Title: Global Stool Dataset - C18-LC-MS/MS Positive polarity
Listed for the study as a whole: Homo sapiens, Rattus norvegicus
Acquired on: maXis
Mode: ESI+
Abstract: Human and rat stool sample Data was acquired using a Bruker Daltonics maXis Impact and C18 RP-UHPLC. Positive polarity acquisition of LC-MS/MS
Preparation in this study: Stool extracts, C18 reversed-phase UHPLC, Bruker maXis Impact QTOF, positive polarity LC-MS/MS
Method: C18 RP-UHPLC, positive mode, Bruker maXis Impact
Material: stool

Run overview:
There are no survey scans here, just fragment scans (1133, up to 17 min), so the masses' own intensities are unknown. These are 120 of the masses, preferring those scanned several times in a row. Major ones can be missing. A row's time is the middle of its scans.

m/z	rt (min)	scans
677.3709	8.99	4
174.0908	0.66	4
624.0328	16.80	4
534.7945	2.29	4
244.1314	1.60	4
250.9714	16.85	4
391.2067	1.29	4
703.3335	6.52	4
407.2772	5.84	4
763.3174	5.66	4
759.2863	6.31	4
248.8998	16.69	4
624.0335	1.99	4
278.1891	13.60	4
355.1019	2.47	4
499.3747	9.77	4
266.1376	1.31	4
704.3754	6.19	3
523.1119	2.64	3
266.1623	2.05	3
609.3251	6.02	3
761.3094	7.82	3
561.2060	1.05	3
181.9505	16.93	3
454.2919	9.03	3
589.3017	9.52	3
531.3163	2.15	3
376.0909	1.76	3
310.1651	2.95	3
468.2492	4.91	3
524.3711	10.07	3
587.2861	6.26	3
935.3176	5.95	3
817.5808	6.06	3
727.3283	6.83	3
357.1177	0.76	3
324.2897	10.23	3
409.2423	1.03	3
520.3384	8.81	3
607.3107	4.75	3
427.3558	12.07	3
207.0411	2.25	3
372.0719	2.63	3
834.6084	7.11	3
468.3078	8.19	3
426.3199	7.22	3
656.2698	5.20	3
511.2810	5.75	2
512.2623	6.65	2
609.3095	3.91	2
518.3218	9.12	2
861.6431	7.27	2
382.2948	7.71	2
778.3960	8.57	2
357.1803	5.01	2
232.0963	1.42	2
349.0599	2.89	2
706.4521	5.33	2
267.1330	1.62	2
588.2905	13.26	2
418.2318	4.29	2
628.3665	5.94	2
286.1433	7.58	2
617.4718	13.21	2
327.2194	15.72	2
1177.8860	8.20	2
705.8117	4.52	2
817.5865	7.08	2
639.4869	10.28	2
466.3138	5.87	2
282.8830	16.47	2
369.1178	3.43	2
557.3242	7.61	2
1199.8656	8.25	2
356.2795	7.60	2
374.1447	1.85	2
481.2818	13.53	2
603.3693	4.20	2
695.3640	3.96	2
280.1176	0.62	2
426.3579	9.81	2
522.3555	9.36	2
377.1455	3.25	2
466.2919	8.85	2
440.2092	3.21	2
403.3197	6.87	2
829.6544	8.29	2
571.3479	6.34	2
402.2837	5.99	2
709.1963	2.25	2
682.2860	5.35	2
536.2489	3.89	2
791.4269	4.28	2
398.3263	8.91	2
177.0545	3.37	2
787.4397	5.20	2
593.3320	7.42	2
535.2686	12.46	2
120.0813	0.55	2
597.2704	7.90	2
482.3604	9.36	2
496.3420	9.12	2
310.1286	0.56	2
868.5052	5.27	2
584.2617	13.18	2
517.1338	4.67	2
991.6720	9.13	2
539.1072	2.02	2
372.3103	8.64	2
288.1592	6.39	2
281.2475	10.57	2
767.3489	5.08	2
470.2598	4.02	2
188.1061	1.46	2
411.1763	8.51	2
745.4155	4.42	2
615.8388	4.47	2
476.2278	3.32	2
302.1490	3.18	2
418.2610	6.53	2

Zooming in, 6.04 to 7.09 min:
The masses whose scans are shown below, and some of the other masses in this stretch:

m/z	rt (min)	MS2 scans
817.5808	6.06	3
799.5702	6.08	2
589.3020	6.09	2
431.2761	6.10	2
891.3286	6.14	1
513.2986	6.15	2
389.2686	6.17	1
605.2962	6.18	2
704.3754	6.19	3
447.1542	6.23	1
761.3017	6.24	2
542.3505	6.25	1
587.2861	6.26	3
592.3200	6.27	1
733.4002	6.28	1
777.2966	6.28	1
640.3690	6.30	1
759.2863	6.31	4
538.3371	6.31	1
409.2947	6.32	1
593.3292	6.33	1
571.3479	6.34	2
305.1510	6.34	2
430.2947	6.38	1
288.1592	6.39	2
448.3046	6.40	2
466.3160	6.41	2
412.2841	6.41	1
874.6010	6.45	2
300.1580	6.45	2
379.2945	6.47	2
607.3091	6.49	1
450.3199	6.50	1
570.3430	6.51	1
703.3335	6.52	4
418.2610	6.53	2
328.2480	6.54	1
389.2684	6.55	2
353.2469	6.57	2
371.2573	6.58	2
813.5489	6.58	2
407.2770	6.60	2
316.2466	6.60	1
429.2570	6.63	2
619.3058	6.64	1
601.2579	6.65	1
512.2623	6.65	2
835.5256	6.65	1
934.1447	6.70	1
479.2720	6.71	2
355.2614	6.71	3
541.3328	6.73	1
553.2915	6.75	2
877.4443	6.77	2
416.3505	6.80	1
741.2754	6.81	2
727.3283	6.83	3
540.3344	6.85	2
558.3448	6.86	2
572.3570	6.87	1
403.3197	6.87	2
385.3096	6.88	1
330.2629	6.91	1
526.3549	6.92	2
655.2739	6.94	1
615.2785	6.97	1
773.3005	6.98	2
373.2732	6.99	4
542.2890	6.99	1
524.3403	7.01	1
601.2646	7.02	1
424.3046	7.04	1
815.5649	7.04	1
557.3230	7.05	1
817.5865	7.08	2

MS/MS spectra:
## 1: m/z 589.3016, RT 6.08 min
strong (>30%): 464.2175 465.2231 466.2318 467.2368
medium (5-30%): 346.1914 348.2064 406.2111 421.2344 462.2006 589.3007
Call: C33H41N4O6+; most likely C33H40N4O6 as [M+H]+. No structure assigned.
Peak assignments:
  589.3007 = C33H41N4O6+ (precursor)
  466.2318 = C26H32N3O5+ loss of C7H9NO
  465.2231 = C28H33O6+ loss of C5H8N4
  464.2175 = C26H30N3O5+ loss of C7H11NO
  462.2006 = C26H28N3O5+ loss of C7H13NO
  406.2111 = C24H28N3O3+ loss of C9H13NO3
  348.2064 = C22H26N3O+
  346.1914 = C22H24N3O+
Possible structures for C33H40N4O6 [M+H]+ (probability):
  13% CC=C1C(=CC2=NC(=Cc3[nH]c(CC4NC(=O)C(CC)=C4C)c(C)c3CCC(=O)O)C(CCC(=O)O)=C2C)NC(=O)C1C (in silico)
  87% other

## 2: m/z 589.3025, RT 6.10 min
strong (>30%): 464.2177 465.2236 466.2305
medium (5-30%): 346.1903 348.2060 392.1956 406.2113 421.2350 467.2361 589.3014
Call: C33H41N4O6+; most likely C33H40N4O6 as [M+H]+. No structure assigned.
Peak assignments:
  589.3014 = C33H41N4O6+ (precursor)
  466.2305 = C26H32N3O5+ loss of C7H9NO
  465.2236 = C28H33O6+ loss of C5H8N4
  464.2177 = C26H30N3O5+ loss of C7H11NO
  406.2113 = C24H28N3O3+ loss of C9H13NO3
  392.1956 = C23H26N3O3+ loss of C10H15NO3
  348.2060 = C22H26N3O+
  346.1903 = C22H24N3O+
Possible structures for C33H40N4O6 [M+H]+ (probability):
  13% CC=C1C(=CC2=NC(=Cc3[nH]c(CC4NC(=O)C(CC)=C4C)c(C)c3CCC(=O)O)C(CCC(=O)O)=C2C)NC(=O)C1C (in silico)
  87% other

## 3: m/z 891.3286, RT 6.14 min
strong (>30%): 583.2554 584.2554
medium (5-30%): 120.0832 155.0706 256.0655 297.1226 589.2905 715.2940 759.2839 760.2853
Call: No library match. No formula scored well. Precursor loses C5H8O4 to 759.2839. By mass alone: 155.0706 C8H11O3+.

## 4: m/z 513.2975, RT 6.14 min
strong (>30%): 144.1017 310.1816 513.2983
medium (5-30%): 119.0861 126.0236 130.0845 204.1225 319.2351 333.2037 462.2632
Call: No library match. No formula scored well. By mass alone: 144.1017 C7H14NO2+, 119.0861 C9H11+.

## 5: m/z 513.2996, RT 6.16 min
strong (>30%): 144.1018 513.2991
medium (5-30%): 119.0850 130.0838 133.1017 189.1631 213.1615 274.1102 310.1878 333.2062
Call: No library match. No formula scored well. By mass alone: 144.1018 C7H14NO2+, 133.1017 C10H13+, 119.0850 C9H11+.

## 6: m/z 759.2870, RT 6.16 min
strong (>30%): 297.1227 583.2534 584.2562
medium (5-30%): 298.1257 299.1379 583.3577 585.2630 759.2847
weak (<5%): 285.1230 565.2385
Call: C39H43N4O12+; most likely C39H42N4O12 as [M+H]+. No structure assigned. A better scan would help confirm this.
Peak assignments:
  759.2847 = C39H43N4O12+ (precursor)
  583.2534 = C33H35N4O6+ loss of C6H8O6
  299.1379 = C17H19N2O3+
  297.1227 = C17H17N2O3+
  285.1230 = C16H17N2O3+

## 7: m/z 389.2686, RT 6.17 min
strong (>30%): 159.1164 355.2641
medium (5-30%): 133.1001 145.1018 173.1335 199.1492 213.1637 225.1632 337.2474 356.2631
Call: Ion formula C24H37O4+; adduct and structure open.

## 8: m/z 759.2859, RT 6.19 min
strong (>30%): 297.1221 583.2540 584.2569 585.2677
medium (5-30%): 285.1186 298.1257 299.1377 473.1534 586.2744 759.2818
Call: Best ion formula, uncertain: C39H43N4O12+.
Peak assignments:
  759.2818 = C39H43N4O12+ (precursor)
  583.2540 = C33H35N4O6+ loss of C6H8O6
  473.1534 = C23H25N2O9+
  299.1377 = C17H19N2O3+
  297.1221 = C17H17N2O3+

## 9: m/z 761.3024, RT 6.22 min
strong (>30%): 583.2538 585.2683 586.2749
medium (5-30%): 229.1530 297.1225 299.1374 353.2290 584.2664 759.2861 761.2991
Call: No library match. No formula scored well. Precursor loses C6H8O6 to 585.2683.

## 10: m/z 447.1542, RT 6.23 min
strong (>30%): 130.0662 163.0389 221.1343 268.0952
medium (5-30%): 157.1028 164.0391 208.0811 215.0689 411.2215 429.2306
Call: Best ion formula, uncertain: C25H23N2O6+.

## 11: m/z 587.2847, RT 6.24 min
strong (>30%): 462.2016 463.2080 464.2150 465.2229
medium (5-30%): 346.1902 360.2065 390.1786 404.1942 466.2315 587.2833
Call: C33H39N4O6+; most likely C33H38N4O6 as [M+H]+. No structure assigned. Class: Tetrapyrroles and derivatives.
Peak assignments:
  587.2833 = C33H39N4O6+ (precursor)
  466.2315 = C26H32N3O5+ loss of C7H7NO
  465.2229 = C28H33O6+ loss of C5H6N4
  464.2150 = C26H30N3O5+ loss of C7H9NO
  463.2080 = C28H31O6+ loss of C5H8N4
  462.2016 = C26H28N3O5+ loss of C7H11NO
  404.1942 = C24H26N3O3+ loss of C9H13NO3
  390.1786 = C23H24N3O3+ loss of C10H15NO3
  360.2065 = C23H26N3O+
  346.1902 = C22H24N3O+
Possible structures for C33H38N4O6 [M+H]+ (probability):
  12% C=CC1=C(C)C(=O)NC1=CC1=NC(=Cc2[nH]c(CC3NC(=O)C(CC)=C3C)c(C)c2CCC(=O)O)C(CCC(=O)O)=C1C (in silico)
  88% other

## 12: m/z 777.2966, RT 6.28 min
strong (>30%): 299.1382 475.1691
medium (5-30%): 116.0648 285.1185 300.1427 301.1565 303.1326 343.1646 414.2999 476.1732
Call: C39H45N4O13+; most likely C39H44N4O13 as [M+H]+. No structure assigned.
Peak assignments:
  475.1691 = C23H27N2O9+
  343.1646 = C19H23N2O4+
  303.1326 = C16H19N2O4+
  299.1382 = C17H19N2O3+

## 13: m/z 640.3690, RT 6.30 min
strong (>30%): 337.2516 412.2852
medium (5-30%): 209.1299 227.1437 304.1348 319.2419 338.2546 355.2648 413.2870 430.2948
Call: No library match. No formula scored well.

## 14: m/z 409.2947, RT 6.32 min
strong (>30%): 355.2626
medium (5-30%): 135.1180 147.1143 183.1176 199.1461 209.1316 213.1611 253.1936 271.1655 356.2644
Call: Best ion formula, uncertain: C24H41O5+. Some main peaks are unassigned, so the spectrum may be mixed.

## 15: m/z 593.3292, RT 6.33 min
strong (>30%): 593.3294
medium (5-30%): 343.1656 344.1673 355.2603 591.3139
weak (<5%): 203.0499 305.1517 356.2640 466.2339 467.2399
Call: Best ion formula, uncertain: C33H45N4O6+. A better scan would help confirm this.
Peak assignments:
  593.3294 = C33H45N4O6+ (precursor)
  467.2399 = C28H35O6+ loss of C5H10N4
  343.1656 = C19H23N2O4+
  305.1517 = C21H21O2+

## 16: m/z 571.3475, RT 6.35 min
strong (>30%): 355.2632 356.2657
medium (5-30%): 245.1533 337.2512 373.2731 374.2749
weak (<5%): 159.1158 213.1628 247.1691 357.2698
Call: C30H51O10+; most likely C30H50O10 as [M+H]+. No structure assigned. Some main peaks are unassigned, so the spectrum may be mixed.

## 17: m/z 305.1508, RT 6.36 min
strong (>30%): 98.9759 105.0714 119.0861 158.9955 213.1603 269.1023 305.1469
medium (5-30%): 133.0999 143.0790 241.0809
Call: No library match. No formula scored well. By mass alone: 133.0999 C10H13+, 119.0861 C9H11+.

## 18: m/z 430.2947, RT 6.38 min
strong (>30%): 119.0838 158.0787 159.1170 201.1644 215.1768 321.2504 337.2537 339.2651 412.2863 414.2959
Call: Best ion formula, uncertain: C26H40NO4+. Some main peaks are unassigned, so the spectrum may be mixed.

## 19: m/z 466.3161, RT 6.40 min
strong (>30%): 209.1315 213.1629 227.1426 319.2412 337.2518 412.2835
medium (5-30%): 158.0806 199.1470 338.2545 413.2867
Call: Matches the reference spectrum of glycocholic acid. Formula C26H43NO6, ion [M+H]+, structure C(=O)(O)CNC(=O)CCC(C)C1CCC2C3C(O)CC4CC(O)CCC4(C)C3CC(O)C12C.
Peak assignments:
  412.2835 = C26H38NO3+ loss of 3 H2O
  337.2518 = C24H33O+
  319.2412 = C24H31+
  227.1426 = C16H19O+
  213.1629 = C16H21+
  209.1315 = C16H17+
  199.1470 = C15H19+
  158.0806 = C7H12NO3+

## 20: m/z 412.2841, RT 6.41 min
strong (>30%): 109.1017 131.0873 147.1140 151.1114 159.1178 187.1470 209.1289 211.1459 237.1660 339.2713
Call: Best ion formula, uncertain: C26H38NO3+. May be an in-source fragment.

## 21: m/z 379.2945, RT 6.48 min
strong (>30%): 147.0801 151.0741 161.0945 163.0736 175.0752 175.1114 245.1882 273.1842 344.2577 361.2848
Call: Best ion formula, uncertain: C22H39N2O3+.
Peak assignments:
  361.2848 = C22H37N2O2+ loss of H2O
  344.2577 = C22H34NO2+ loss of H2O + NH3
  245.1882 = C17H25O+ loss of C5H14N2O2
  175.1114 = C12H15O+
  175.0752 = C11H11O2+
  151.0741 = C9H11O2+
  147.0801 = C10H11O+

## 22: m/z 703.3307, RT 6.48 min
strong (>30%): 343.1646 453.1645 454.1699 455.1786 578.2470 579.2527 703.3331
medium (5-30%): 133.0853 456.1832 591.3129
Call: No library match. Candidate ion formulas, none certain: C39H45F2N4O6+ 0.45.

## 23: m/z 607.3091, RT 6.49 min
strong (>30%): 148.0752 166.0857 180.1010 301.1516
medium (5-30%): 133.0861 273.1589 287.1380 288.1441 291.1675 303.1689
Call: C33H43N4O7+; most likely C33H42N4O7 as [M+H]+. No structure assigned.
Peak assignments:
  303.1689 = C17H23N2O3+
  288.1441 = C13H22NO6+
  287.1380 = C16H19N2O3+
  273.1589 = C16H21N2O2+
  180.1010 = C10H14NO2+
  166.0857 = C9H12NO2+
  148.0752 = C9H10NO+

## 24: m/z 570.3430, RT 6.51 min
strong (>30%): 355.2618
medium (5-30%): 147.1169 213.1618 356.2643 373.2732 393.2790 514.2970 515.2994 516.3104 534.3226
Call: Best ion formula, uncertain: C30H52NO7S+.
Peak assignments:
  534.3226 = C30H48NO5S+ loss of 2 H2O
  515.2994 = C27H47O7S+ loss of C3H5N
  373.2732 = C24H37O3+ loss of C6H15NO4S
  355.2618 = C24H35O2+
  213.1618 = C16H21+
  147.1169 = C11H15+

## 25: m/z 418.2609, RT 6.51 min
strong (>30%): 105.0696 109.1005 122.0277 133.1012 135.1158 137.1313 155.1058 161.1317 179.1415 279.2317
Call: C21H40NO5S+; most likely C21H39NO5S as [M+H]+. No structure assigned. A better scan would help confirm this.
Peak assignments:
  279.2317 = C18H31O2+ loss of C3H9NO3S
  179.1415 = C12H19O+
  161.1317 = C12H17+
  155.1058 = C9H15O2+
  137.1313 = C10H17+
  135.1158 = C10H15+
  133.1012 = C10H13+
  109.1005 = C8H13+
  105.0696 = C8H9+

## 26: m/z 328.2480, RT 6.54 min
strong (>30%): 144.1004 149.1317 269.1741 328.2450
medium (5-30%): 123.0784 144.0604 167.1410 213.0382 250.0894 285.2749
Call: Best ion formula, uncertain: C18H34NO4+.

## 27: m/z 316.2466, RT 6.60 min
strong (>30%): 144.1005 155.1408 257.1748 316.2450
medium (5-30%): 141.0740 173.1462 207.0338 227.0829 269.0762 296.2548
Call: Ion formula C17H34NO4+; adduct and structure open. A better scan would help confirm this. Some main peaks are unassigned, so the spectrum may be mixed.

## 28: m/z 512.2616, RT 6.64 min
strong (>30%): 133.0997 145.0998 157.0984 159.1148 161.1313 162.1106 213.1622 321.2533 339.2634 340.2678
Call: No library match. No formula scored well. By mass alone: 161.1313 C12H17+.

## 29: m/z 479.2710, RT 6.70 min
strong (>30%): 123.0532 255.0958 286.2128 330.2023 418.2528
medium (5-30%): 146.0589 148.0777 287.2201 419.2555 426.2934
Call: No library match. Candidate ion formulas, none certain: C21H43N4O4S2+ 0.13.

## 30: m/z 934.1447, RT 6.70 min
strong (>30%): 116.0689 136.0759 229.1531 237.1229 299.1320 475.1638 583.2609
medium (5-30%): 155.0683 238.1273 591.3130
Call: Tentatively 3-Hydroxy-3-methylglutaryl-CoA, CC(O)(CC(=O)O)CC(=O)SCCNC(=O)CCNC(=O)C(O)C(C)(C)COP(=O)(O)OP(=O)(O)OCC1OC(n2cnc3c(N)ncnc32)C(O)C1OP(=O)(O)O (C27H44N7O20P3S, [M+Na]+).
Peak assignments:
  136.0759 = C8H10NO+
Possible structures for C27H44N7O20P3S [M+Na]+ (probability):
  56% 3-Hydroxy-3-methylglutaryl-CoA, CC(O)(CC(=O)O)CC(=O)SCCNC(=O)CCNC(=O)C(O)C(C)(C)COP(=O)(O)OP(=O)(O)OCC1OC(n2cnc3c(N)ncnc32)C(O)C1OP(=O)(O)O
  6% 3-Hydroxyadipyl-CoA, CC(C)(COP(=O)(O)OP(=O)(O)OCC1OC(n2cnc3c(N)ncnc32)C(O)C1OP(=O)(O)O)C(O)C(=O)NCCC(=O)NCCSC(=O)CC(O)CCC(=O)O
  3% 2-hydroxyadipoyl-CoA, CC(C)(COP(=O)(O)OP(=O)(O)OCC1OC(n2cnc3c(N)ncnc32)C(O)C1OP(=O)(O)O)C(O)C(=O)NCCC(=O)NCCSC(=O)C(O)CCCC(=O)O
  35% other

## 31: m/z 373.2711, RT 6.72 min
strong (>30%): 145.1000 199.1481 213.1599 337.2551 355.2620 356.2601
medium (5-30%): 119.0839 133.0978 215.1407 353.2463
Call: Best ion formula, uncertain: C24H37O3+. Some main peaks are unassigned, so the spectrum may be mixed.

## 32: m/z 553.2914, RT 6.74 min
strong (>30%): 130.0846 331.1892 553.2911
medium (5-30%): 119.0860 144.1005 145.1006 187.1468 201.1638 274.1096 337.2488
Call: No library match. No formula scored well. By mass alone: 145.1006 C11H13+, 119.0860 C9H11+.

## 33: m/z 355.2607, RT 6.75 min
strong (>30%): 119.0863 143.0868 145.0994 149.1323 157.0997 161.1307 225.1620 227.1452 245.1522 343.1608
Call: Ion formula C24H35O2+; adduct and structure open. A better scan would help confirm this.

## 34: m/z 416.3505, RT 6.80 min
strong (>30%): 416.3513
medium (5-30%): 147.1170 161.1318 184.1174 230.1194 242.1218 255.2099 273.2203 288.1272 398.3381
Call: Ion formula C27H46NO2+; adduct and structure open. A better scan would help confirm this.

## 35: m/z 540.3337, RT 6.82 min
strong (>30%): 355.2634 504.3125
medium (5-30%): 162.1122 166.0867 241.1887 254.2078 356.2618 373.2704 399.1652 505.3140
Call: Best ion formula, uncertain: C29H50NO6S+. A better scan would help confirm this.
Peak assignments:
  504.3125 = C29H46NO4S+ loss of 2 H2O
  373.2704 = C24H37O3+ loss of C5H13NO3S
  356.2618 = C20H38NO2S+ loss of C9H12O4
  166.0867 = C9H12NO2+
  162.1122 = C7H16NO3+

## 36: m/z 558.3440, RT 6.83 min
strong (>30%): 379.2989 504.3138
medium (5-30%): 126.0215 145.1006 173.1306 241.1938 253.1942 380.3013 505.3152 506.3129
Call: C29H52NO7S+; most likely C29H51NO7S as [M+H]+. No structure assigned.
Peak assignments:
  506.3129 = C25H48NO7S+ loss of C4H4
  504.3138 = C29H46NO4S+ loss of 3 H2O
  379.2989 = C27H39O+
  253.1942 = C19H25+
  241.1938 = C18H25+
  145.1006 = C11H13+
  126.0215 = C2H8NO3S+
Possible structures for C29H51NO7S [M+H]+ (probability):
  44% CC(CCCC(C)C1CCC2C3C(O)CC4CC(O)CCC4(C)C3CC(O)C12C)C(=O)NCCS(=O)(=O)O
  56% other

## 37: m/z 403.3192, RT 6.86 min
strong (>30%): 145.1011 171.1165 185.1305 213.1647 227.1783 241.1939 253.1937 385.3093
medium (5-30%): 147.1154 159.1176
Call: C26H43O3+; most likely C26H46O5 as [M+H-2H2O]+. No structure assigned.
Peak assignments:
  385.3093 = C26H41O2+ loss of H2O
  241.1939 = C18H25+ loss of C8H18O3
  227.1783 = C17H23+ loss of C9H20O3
  171.1165 = C13H15+
  147.1154 = C11H15+
  145.1011 = C11H13+
Possible structures for C26H46O5 [M+H-2H2O]+ (probability):
  19% CC(O)C(O)CCC(C)C1CCC2C3C(O)CC4CC(O)CCC4(C)C3CC(O)C12C
  13% CC(CCC(O)CCO)C1CCC2C3C(O)CC4CC(O)CCC4(C)C3CC(O)C12C
  68% other

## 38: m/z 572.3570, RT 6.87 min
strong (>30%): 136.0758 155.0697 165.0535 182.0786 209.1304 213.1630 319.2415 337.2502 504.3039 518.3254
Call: Likely Tyr-CA, CC(CCC(=O)NC(Cc1ccc(O)cc1)C(=O)O)C1CCC2C3C(O)CC4CC(O)CCC4(C)C3CC(O)C12C or a close isomer (C33H49NO7, [M+H]+). Class: Steroids and steroid derivatives.
Peak assignments:
  518.3254 = C33H44NO4+ loss of 3 H2O
  504.3039 = C29H44O7+•
  337.2502 = C24H33O+
  319.2415 = C24H31+
  213.1630 = C16H21+
  165.0535 = C9H9O3+
  155.0697 = C8H11O3+
  136.0758 = C8H10NO+
Possible structures for C33H49NO7 [M+H]+ (probability):
  38% Tyr-CA, CC(CCC(=O)NC(Cc1ccc(O)cc1)C(=O)O)C1CCC2C3C(O)CC4CC(O)CCC4(C)C3CC(O)C12C
  62% other

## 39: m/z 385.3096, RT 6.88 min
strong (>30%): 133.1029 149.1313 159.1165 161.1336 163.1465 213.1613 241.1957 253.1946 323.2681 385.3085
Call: Ion formula C26H41O2+; adduct and structure open.
Peak assignments:
  385.3085 = C26H41O2+ (precursor)
  253.1946 = C19H25+ loss of C7H16O2
  241.1957 = C18H25+ loss of C8H16O2
  159.1165 = C12H15+
  149.1313 = C11H17+

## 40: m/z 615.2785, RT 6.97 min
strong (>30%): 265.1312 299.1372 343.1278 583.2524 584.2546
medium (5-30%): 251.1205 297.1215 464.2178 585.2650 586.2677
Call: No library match. No formula scored well. Precursor loses CH2O to 585.2650, CH4O to 583.2524.

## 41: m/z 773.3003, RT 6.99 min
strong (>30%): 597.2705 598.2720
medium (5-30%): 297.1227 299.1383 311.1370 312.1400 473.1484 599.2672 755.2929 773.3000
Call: Best ion formula, uncertain: C40H45N4O12+.
Peak assignments:
  773.3000 = C40H45N4O12+ (precursor)
  755.2929 = C40H43N4O11+ loss of H2O
  597.2705 = C34H37N4O6+ loss of C6H8O6
  311.1370 = C18H19N2O3+
  299.1383 = C17H19N2O3+
  297.1227 = C17H17N2O3+

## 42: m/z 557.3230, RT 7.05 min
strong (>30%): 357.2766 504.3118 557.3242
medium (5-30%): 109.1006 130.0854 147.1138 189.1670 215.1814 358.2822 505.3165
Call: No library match. No formula scored well. By mass alone: 109.1006 C8H13+.

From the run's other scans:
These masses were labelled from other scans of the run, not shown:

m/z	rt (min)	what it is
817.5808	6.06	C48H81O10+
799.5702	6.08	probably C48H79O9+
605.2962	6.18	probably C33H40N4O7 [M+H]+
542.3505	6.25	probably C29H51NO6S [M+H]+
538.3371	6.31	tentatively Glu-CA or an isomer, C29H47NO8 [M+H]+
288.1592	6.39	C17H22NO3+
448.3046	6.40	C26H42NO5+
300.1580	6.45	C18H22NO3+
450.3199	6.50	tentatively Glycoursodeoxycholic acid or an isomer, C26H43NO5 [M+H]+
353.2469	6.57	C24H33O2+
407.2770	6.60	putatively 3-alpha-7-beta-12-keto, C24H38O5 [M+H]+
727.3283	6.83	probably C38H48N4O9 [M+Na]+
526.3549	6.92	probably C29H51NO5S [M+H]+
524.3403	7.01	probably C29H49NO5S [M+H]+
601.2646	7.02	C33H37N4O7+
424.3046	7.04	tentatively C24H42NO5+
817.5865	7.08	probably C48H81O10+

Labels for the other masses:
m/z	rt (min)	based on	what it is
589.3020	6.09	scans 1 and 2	probably C33H40N4O6 [M+H]+
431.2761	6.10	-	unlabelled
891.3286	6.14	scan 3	unlabelled
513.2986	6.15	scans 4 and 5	unlabelled
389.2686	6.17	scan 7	probably C24H37O4+
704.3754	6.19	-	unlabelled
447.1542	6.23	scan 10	tentatively C25H23N2O6+
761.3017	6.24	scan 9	unlabelled
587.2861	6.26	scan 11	probably C33H38N4O6 [M+H]+
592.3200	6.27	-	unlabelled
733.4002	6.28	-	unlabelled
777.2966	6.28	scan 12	probably C39H44N4O13 [M+H]+
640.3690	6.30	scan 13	unlabelled
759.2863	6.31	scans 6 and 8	probably C39H42N4O12 [M+H]+
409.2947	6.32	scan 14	tentatively C24H41O5+ (the spectrum may be mixed)
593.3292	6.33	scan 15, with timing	tentatively C33H45N4O6+, though it may just be [M+Na]+ of the molecule that gives 571.3479 (C30H50O10)
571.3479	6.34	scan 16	probably C30H50O10 [M+H]+ (the spectrum may be mixed)
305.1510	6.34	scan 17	unlabelled
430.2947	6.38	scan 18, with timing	probably [M+H-2H2O]+ of the molecule that gives 466.3160 (putatively glycocholic acid)
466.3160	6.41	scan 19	putatively glycocholic acid, C26H43NO6 [M+H]+
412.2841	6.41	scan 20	tentatively C26H38NO3+
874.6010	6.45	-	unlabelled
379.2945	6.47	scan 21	tentatively C22H39N2O3+
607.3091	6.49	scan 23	probably C33H42N4O7 [M+H]+
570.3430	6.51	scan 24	tentatively C30H52NO7S+
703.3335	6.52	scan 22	unlabelled
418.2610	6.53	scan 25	probably C21H39NO5S [M+H]+
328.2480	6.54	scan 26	tentatively C18H34NO4+
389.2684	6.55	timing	probably [M+H-H2O]+ of the molecule that gives 407.2770 (putatively 3-alpha-7-beta-12-keto)
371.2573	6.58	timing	probably [M+H-2H2O]+ of the molecule that gives 407.2770 (putatively 3-alpha-7-beta-12-keto)
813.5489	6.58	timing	probably [2M+H]+ of the molecule that gives 407.2770 (putatively 3-alpha-7-beta-12-keto)
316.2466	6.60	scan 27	probably C17H34NO4+ (the spectrum may be mixed)
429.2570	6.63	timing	probably [M+Na]+ of the molecule that gives 407.2770 (putatively 3-alpha-7-beta-12-keto)
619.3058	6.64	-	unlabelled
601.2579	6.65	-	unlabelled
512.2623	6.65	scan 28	unlabelled
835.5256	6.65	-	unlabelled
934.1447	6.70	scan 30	tentatively 3-Hydroxy-3-methylglutaryl-CoA, C27H44N7O20P3S [M+Na]+
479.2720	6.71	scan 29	unlabelled
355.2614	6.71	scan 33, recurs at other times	probably C24H35O2+ (perhaps background, or a peak's tail)
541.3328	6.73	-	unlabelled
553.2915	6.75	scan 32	unlabelled
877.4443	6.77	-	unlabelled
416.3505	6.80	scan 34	probably C27H46NO2+
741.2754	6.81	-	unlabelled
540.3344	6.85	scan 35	tentatively C29H50NO6S+
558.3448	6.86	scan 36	probably C29H51NO7S [M+H]+
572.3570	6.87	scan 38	likely Tyr-CA or an isomer, C33H49NO7 [M+H]+
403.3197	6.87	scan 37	probably C26H46O5 [M+H-2H2O]+
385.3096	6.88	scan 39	C26H41O2+
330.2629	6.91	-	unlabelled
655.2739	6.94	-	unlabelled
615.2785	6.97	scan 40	unlabelled
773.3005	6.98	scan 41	tentatively C40H45N4O12+
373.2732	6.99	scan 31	tentatively C24H37O3+ (the spectrum may be mixed)
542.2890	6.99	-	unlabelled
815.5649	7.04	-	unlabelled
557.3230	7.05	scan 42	unlabelled

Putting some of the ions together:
- At 6.41 min, 2 masses probably come from one molecule, putatively glycocholic acid (C26H43NO6): 466.3160 [M+H]+ and 430.2947 [M+H-2H2O]+.
- At 6.60 min, 5 masses probably come from one molecule, putatively 3-alpha-7-beta-12-keto (C24H38O5): 407.2770 [M+H]+, 429.2570 [M+Na]+, 389.2684 [M+H-H2O]+, 371.2573 [M+H-2H2O]+ and 813.5489 [2M+H]+.